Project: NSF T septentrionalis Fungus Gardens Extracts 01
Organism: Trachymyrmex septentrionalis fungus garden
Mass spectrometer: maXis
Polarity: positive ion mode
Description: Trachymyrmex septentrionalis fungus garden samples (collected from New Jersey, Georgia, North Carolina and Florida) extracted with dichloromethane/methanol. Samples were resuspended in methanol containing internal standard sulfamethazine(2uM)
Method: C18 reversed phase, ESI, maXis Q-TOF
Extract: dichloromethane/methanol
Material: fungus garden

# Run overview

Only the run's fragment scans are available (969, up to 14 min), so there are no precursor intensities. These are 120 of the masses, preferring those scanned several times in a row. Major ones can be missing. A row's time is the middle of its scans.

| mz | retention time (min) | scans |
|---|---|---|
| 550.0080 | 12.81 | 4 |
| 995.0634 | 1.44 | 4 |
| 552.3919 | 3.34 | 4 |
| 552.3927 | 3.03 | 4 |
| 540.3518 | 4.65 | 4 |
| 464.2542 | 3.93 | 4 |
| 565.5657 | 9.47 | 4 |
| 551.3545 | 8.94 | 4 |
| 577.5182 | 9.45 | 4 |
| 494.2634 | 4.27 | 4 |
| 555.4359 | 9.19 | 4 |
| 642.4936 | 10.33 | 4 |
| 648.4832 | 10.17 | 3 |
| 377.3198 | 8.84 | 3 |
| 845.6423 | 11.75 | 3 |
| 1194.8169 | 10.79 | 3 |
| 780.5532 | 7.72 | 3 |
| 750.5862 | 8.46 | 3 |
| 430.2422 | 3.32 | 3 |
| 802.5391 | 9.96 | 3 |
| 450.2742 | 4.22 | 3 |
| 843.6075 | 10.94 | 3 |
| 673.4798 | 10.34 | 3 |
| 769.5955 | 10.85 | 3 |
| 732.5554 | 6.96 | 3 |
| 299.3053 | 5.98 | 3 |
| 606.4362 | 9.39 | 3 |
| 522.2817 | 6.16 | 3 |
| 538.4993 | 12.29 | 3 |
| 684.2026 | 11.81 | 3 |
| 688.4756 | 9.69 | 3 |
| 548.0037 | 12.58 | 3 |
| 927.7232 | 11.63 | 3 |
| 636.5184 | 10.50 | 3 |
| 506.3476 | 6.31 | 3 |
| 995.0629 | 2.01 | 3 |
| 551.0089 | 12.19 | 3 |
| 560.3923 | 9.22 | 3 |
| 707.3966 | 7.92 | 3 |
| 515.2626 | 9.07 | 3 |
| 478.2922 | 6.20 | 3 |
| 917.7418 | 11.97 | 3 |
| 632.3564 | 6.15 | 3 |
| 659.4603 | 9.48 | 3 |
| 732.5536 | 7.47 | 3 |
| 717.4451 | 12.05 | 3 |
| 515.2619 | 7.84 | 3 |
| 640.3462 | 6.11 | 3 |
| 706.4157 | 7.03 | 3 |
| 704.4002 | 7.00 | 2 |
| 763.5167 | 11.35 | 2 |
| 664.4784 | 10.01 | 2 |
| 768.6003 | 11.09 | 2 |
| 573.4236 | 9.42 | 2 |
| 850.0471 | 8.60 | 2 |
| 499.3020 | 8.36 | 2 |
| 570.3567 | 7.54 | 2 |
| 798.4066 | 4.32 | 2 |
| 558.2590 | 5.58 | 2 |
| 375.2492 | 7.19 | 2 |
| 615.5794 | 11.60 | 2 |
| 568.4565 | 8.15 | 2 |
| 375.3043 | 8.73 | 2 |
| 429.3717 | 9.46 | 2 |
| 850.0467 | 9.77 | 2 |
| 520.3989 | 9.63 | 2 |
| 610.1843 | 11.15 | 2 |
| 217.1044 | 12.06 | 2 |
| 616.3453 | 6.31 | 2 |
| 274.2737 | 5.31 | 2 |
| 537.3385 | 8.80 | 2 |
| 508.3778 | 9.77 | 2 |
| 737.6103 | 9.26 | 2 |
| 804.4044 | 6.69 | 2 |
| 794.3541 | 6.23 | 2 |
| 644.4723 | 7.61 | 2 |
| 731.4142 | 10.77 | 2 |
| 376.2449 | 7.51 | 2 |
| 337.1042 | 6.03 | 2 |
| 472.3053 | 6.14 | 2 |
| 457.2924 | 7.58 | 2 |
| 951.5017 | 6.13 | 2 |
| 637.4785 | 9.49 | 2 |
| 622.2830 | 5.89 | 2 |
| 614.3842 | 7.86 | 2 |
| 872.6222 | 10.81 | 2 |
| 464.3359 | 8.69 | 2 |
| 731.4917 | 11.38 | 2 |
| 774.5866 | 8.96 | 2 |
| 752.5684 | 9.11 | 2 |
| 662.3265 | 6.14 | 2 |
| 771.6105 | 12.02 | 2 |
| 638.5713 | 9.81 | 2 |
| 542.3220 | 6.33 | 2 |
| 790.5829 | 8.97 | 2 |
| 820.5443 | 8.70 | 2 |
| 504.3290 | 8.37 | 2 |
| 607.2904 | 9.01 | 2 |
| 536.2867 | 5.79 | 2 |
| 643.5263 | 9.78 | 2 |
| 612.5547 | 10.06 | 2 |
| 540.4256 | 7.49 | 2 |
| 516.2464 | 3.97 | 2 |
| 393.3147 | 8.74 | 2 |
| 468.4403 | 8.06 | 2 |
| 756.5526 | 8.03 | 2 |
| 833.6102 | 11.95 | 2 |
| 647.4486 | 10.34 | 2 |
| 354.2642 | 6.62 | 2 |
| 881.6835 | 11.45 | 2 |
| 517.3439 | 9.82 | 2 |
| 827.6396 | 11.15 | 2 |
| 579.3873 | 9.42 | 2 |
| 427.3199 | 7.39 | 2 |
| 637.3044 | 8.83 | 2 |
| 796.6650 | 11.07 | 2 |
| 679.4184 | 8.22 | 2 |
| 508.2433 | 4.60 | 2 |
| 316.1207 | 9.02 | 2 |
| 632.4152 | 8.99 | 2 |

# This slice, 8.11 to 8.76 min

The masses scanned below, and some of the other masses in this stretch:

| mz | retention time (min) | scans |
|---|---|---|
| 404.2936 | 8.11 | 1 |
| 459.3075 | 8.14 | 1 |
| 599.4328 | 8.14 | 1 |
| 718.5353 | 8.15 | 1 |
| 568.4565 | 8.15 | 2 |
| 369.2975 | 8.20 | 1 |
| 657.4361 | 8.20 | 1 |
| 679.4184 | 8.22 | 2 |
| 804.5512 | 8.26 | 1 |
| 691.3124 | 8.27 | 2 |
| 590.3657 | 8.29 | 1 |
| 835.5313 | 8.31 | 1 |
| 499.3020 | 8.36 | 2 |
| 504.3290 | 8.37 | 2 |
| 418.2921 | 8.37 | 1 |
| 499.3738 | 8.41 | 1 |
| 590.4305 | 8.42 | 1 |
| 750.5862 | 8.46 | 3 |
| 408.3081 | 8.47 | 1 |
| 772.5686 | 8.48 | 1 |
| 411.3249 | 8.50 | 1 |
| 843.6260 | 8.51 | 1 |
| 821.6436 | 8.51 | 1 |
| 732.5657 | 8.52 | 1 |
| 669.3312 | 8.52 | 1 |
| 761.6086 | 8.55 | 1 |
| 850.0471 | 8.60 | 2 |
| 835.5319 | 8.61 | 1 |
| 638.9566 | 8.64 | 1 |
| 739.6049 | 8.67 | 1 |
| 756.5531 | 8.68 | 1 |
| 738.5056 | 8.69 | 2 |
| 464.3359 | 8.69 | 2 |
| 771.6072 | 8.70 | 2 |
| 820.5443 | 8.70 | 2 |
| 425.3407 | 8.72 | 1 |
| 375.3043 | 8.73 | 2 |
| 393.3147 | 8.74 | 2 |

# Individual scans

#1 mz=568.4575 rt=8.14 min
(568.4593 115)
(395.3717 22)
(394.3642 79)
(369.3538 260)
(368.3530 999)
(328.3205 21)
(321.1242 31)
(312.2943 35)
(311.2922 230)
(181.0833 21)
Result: Best ion formula, uncertain: C33H62NO6+. A better scan would help confirm this. (p = 0.78)

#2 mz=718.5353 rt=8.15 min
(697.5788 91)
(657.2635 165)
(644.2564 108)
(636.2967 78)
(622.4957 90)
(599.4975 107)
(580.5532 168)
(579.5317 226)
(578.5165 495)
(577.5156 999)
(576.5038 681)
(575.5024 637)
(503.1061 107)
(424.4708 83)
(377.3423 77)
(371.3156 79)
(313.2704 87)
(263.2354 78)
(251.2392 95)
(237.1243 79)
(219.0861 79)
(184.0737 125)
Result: Best ion formula, uncertain: C39H77NO8P+. (p = 0.74) Likely class: Glycerophospholipids.

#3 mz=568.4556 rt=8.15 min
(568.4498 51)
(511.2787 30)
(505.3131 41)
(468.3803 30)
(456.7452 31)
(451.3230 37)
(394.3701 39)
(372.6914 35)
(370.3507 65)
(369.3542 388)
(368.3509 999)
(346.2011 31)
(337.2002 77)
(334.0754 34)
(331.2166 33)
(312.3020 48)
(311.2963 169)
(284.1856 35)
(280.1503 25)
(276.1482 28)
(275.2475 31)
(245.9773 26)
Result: Best ion formula, uncertain: C33H62NO6+. A better scan would help confirm this. (p = 0.78)

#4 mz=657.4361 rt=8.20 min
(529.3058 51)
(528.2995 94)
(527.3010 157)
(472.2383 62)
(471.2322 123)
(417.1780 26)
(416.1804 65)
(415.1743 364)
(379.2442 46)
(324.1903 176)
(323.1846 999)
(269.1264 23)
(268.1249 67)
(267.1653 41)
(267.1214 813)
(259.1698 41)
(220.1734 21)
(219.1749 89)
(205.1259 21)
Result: Fragments: 527.3010 C31H43O7+, 415.1743 C23H27O7+, 323.1846 C18H27O5+, 267.1214 C14H19O5+, 259.1698 C17H23O2+, 219.1749 C15H23O+. Tentatively CC(C)(C)c1cc(CCC(=O)OCC(CO)(CO)COC(=O)CCc2cc(C(C)(C)C)c(O)c(C(C)(C)C)c2)cc(C(C)(C)C)c1O (C39H60O8, [M+H]+). (p = 0.62). Likely class: Benzene and substituted derivatives.
Chance of each structure for C39H60O8 [M+H]+: CC(C)(C)c1cc(CCC(=O)OCC(CO)(CO)COC(=O)CCc2cc(C(C)(C)C)c(O)c(C(C)(C)C)c2)cc(C(C)(C)C)c1O: 62% | CC(C)(C)c1cc(CCC(=O)OCC(C)(COC(=O)CCc2cc(C(C)(C)C)c(O)c(C(C)(C)C)c2)C(O)O)cc(C(C)(C)C)c1O: 7% | other: 31%

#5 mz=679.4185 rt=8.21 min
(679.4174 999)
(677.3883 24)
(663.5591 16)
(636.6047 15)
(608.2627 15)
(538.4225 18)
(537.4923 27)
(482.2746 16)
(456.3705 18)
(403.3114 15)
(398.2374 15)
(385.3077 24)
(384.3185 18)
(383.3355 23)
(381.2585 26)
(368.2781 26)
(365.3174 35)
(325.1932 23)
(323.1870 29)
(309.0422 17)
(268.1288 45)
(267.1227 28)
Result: Elutes with scan 4, and the two masses fit one molecule, C39H60O8, as [M+H]+ there and [M+Na]+ here. So this ion is probably C39H60NaO8+.

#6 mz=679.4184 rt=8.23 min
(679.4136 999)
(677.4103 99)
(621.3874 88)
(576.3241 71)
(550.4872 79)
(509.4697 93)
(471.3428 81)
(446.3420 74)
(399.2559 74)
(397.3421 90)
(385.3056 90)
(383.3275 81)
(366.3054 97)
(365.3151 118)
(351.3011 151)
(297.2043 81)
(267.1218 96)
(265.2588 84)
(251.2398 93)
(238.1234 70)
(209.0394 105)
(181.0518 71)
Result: Elutes with scan 4, and the two masses fit one molecule, C39H60O8, as [M+H]+ there and [M+Na]+ here. The ion is then C39H60NaO8+.

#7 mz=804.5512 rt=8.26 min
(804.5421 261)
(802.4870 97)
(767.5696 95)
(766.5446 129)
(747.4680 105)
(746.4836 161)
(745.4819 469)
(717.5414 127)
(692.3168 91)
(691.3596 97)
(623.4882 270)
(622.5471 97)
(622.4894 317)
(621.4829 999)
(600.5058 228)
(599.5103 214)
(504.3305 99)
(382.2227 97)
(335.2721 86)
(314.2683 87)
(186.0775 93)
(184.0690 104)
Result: Peaks explained: 600.5058 C33H72NNaO4P+, 314.2683 C18H36NO3+. Likely formula C44H80NO8P ([M+Na]+, ion C44H80NNaO8P+). (p = 0.90) Likely class: Glycerophospholipids.

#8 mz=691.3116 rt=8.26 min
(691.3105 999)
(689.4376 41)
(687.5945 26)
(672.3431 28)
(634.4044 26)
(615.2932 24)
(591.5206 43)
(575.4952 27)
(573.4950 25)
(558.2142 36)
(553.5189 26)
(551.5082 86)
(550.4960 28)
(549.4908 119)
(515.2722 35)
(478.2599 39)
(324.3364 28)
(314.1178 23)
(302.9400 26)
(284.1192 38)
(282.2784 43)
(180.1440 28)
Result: Best ion formula, uncertain: C34H54NaO9P2+. Another ion of the same compound would help confirm this.

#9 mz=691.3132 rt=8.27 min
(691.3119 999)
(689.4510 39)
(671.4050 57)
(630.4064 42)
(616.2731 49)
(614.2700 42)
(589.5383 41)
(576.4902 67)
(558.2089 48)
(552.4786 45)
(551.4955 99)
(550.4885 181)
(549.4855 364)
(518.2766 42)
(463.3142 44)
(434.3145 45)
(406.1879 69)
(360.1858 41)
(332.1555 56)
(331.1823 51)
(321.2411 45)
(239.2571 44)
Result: Best ion formula, uncertain: C34H54NaO9P2+. Another ion of the same compound would help confirm this.

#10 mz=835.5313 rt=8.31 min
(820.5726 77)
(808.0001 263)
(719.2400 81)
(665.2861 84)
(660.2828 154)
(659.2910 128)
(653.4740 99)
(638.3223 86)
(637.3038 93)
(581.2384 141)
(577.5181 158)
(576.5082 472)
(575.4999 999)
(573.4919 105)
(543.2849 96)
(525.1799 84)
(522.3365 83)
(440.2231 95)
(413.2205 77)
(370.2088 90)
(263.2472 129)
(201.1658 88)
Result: Best ion formula, uncertain: C43H80O13P+.

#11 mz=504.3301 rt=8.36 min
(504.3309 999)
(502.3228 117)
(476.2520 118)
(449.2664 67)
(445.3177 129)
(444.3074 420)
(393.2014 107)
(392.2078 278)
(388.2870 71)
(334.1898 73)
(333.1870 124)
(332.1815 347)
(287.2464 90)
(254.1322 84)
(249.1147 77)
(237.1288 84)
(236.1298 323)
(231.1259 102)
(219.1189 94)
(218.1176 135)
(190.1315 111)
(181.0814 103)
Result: Composition C27H47NNaO6+; not identified further. A better scan would help confirm this.

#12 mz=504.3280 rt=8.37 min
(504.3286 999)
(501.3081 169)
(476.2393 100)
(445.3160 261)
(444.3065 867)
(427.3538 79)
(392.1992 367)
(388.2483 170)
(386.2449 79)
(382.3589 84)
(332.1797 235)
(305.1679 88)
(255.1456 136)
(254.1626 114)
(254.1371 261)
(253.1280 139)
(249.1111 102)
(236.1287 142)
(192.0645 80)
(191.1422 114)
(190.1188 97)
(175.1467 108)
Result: Likely formula C27H47NO6 ([M+Na]+, ion C27H47NNaO6+). A better scan would help confirm this. (p = 0.85)

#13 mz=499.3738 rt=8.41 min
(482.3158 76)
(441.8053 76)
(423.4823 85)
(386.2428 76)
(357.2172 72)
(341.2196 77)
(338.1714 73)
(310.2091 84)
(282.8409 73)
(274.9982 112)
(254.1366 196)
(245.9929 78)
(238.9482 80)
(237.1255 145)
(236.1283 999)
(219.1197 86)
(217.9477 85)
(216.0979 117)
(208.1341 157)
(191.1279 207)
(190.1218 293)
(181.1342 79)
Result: Comes out with scan 12, and together they fit one molecule, C27H47NO6, as [M+Na]+ there and [M+NH4]+ here. The ion is then C27H51N2O6+.

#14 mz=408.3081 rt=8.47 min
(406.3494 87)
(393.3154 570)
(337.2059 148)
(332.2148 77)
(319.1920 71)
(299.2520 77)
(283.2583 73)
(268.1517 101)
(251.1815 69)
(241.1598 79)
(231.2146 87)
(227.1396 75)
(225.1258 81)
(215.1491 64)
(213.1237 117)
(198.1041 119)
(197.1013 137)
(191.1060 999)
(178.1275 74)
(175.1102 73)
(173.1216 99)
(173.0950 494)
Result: Best ion formula, uncertain: C22H43NNaO4+. A better scan would help confirm this. (p = 0.70)

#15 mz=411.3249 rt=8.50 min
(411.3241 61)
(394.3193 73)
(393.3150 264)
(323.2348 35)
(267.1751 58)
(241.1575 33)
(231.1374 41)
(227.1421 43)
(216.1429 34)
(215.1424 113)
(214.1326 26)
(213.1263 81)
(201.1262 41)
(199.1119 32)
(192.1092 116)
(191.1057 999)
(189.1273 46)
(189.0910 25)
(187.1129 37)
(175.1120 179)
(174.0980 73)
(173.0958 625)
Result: Assigned product ions: 393.3150 C28H41O+, 215.1424 C15H19O+, 213.1263 C15H17O+, 191.1057 C12H15O2+, 175.1120 C12H15O+, 173.0958 C12H13O+. Composition C28H43O2+; not identified further. (p = 1.00) Likely class: Steroids and steroid derivatives.

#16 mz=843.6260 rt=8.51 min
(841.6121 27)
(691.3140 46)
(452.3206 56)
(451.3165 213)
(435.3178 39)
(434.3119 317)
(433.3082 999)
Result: Best ion formula, uncertain: C46H88N2O9P+. A better scan would help confirm this. (p = 0.72)

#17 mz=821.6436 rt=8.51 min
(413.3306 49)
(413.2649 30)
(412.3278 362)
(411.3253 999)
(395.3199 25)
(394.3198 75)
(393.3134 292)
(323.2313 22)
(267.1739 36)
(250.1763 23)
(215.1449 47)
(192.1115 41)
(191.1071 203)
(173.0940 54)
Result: Likely formula C28H42O2 ([2M+H]+, ion C56H85O4+). (p = 0.81) Likely class: Steroids and steroid derivatives. Another ion of the same compound would help confirm this.

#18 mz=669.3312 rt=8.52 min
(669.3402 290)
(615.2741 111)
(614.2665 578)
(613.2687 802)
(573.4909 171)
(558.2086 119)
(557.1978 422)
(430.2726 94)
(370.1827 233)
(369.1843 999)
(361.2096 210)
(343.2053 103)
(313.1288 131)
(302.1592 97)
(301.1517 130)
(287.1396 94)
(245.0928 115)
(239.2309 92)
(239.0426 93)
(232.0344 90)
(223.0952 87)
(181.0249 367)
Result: Best ion formula, uncertain: C34H55O9P2+. Another ion of the same compound would help confirm this.

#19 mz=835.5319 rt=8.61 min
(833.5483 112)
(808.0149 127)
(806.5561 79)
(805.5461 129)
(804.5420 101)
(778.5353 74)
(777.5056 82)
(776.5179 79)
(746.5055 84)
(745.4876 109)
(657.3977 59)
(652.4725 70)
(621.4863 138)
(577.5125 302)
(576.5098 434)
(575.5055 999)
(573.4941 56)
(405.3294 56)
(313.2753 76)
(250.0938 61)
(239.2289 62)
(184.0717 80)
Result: Fragment formulas: 657.3977 C31H62O12P+, 575.5055 C37H67O4+. Likely formula C43H79O13P ([M+H]+, ion C43H80O13P+). (p = 0.81) Likely class: Glycerophospholipids.

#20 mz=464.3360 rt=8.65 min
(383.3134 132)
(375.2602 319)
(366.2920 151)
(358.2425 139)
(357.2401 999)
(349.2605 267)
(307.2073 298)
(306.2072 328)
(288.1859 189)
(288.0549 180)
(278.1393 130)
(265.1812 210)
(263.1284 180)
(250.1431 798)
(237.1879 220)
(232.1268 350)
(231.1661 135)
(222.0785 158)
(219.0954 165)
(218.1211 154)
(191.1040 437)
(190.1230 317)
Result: Fragments: 306.2072 C18H28NO3+, 250.1431 C14H20NO3+. Best ion formula, uncertain: C27H46NO5+. Some main peaks are unassigned, so the spectrum may be mixed.

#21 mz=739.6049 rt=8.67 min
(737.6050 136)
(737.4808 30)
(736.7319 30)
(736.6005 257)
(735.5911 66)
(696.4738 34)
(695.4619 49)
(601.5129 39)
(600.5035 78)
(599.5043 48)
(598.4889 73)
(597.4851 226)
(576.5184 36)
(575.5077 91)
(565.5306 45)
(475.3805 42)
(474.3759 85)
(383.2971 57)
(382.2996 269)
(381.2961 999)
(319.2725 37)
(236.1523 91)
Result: Best ion formula, uncertain: C42H84NaO8+. This spectrum alone may not be enough to confirm it. (p = 0.65)

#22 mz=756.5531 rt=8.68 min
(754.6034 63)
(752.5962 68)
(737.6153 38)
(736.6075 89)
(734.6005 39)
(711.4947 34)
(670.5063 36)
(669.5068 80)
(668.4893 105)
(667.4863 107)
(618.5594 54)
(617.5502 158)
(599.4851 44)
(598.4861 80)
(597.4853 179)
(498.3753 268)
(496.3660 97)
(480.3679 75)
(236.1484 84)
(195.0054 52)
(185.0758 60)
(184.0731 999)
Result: Assigned ions: 667.4863 C42H68O4P+, 617.5502 C40H73O4+, 236.1484 C10H22NO5+, 184.0731 C5H15NO4P+. Level 3: PC 34:3 | C42H78NO8P | [M+H]+.

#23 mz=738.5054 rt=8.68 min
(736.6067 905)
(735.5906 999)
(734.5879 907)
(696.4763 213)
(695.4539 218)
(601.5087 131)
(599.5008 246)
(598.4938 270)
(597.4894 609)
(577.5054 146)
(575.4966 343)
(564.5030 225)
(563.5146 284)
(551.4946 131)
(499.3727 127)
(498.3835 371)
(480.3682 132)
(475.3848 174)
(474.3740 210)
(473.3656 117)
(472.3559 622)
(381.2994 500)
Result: Fragments: 599.5008 C39H67O4+, 597.4894 C39H65O4+, 472.3559 C26H51NO4P+, 381.2994 C23H41O4+. Fragments are those of a phosphatidylethanolamine. Mass fits PE 36:5, C41H72NO8P, as [M+H]+.

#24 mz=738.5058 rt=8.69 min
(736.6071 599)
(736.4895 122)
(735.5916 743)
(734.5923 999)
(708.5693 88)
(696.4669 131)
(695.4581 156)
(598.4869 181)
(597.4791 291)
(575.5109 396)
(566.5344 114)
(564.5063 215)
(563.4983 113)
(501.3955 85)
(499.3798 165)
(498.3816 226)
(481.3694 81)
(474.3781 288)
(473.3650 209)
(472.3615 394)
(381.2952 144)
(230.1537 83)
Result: Best ion formula, uncertain: C41H73NO8P+. A better scan would help confirm this.

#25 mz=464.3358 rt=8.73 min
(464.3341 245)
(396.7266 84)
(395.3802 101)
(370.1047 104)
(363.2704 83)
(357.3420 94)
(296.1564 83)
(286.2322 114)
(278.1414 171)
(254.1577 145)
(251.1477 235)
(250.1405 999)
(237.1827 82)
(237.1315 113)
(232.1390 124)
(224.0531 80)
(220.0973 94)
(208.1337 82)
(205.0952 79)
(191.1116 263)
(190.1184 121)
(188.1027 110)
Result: Assigned ions: 220.0973 C12H14NO3+, 208.1337 C12H18NO2+. Best ion formula, uncertain: C27H46NO5+. Some main peaks are unassigned, so the spectrum may be mixed.

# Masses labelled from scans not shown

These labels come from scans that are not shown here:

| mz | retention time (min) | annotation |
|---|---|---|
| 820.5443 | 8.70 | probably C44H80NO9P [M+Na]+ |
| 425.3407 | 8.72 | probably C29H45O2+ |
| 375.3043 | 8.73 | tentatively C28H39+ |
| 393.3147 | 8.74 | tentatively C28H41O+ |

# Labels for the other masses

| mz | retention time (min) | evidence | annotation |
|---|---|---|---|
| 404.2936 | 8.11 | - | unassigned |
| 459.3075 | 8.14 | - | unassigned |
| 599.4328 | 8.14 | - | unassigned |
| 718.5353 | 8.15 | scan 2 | tentatively C39H77NO8P+ |
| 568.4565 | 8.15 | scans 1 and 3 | tentatively C33H62NO6+ |
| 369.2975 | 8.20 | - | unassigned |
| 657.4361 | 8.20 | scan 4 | tentatively CC(C)(C)c1cc(CCC(=O)OCC(CO)(CO)COC(=O)CCc2cc(C(C)(C)C)c(O)c(C(C)(C)C)c2)cc(C(C)(C)C)c1O, C39H60O8 [M+H]+, usually a lab contaminant |
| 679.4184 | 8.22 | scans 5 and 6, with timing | probably [M+Na]+ of the molecule that gives 657.4361 (C39H60O8), usually a lab contaminant |
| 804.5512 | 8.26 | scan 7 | probably C44H80NO8P [M+Na]+ |
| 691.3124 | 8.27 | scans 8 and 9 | tentatively C34H54NaO9P2+ |
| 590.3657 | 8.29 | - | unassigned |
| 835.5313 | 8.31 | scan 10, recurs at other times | tentatively C43H80O13P+ (perhaps background, or a peak's tail) |
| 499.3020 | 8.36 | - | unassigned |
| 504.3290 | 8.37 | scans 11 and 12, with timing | probably [M+Na]+ of the molecule that gives 499.3738 (C27H47NO6) |
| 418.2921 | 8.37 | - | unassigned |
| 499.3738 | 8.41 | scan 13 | probably C27H47NO6 [M+NH4]+ |
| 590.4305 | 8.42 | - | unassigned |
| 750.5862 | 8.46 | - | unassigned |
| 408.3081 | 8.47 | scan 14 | tentatively C22H43NNaO4+ |
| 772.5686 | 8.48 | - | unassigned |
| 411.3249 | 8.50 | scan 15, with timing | probably [M+H]+ of the molecule that gives 821.6436 (C28H42O2) |
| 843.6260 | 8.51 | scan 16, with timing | tentatively C46H88N2O9P+, though it may just be [2M+Na]+ of the molecule that gives 821.6436 (C28H42O2) |
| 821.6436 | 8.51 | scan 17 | probably C28H42O2 [2M+H]+ |
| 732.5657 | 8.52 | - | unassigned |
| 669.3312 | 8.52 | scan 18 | tentatively C34H55O9P2+ |
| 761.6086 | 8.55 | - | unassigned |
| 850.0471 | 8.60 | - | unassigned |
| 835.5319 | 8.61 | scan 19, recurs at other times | probably C43H79O13P [M+H]+ (perhaps background, or a peak's tail) |
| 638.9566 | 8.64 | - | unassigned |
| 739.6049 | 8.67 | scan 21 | tentatively C42H84NaO8+ |
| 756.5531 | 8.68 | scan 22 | PC 34:3, C42H78NO8P [M+H]+ |
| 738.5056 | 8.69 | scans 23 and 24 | PE 36:5, C41H72NO8P [M+H]+ |
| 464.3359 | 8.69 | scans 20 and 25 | tentatively C27H46NO5+ (the spectrum may be mixed) |
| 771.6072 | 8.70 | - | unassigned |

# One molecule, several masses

- At 8.20 min, 2 masses probably come from one molecule, tentatively CC(C)(C)c1cc(CCC(=O)OCC(CO)(CO)COC(=O)CCc2cc(C(C)(C)C)c(O)c(C(C)(C)C)c2)cc(C(C)(C)C)c1O (C39H60O8), usually a lab contaminant: 657.4361 [M+H]+ and 679.4184 [M+Na]+.
- At 8.41 min, 2 masses probably come from one molecule, C27H47NO6: 499.3738 [M+NH4]+ and 504.3290 [M+Na]+.
- At 8.51 min, 2 masses probably come from one molecule, C28H42O2: 821.6436 [2M+H]+ and 411.3249 [M+H]+.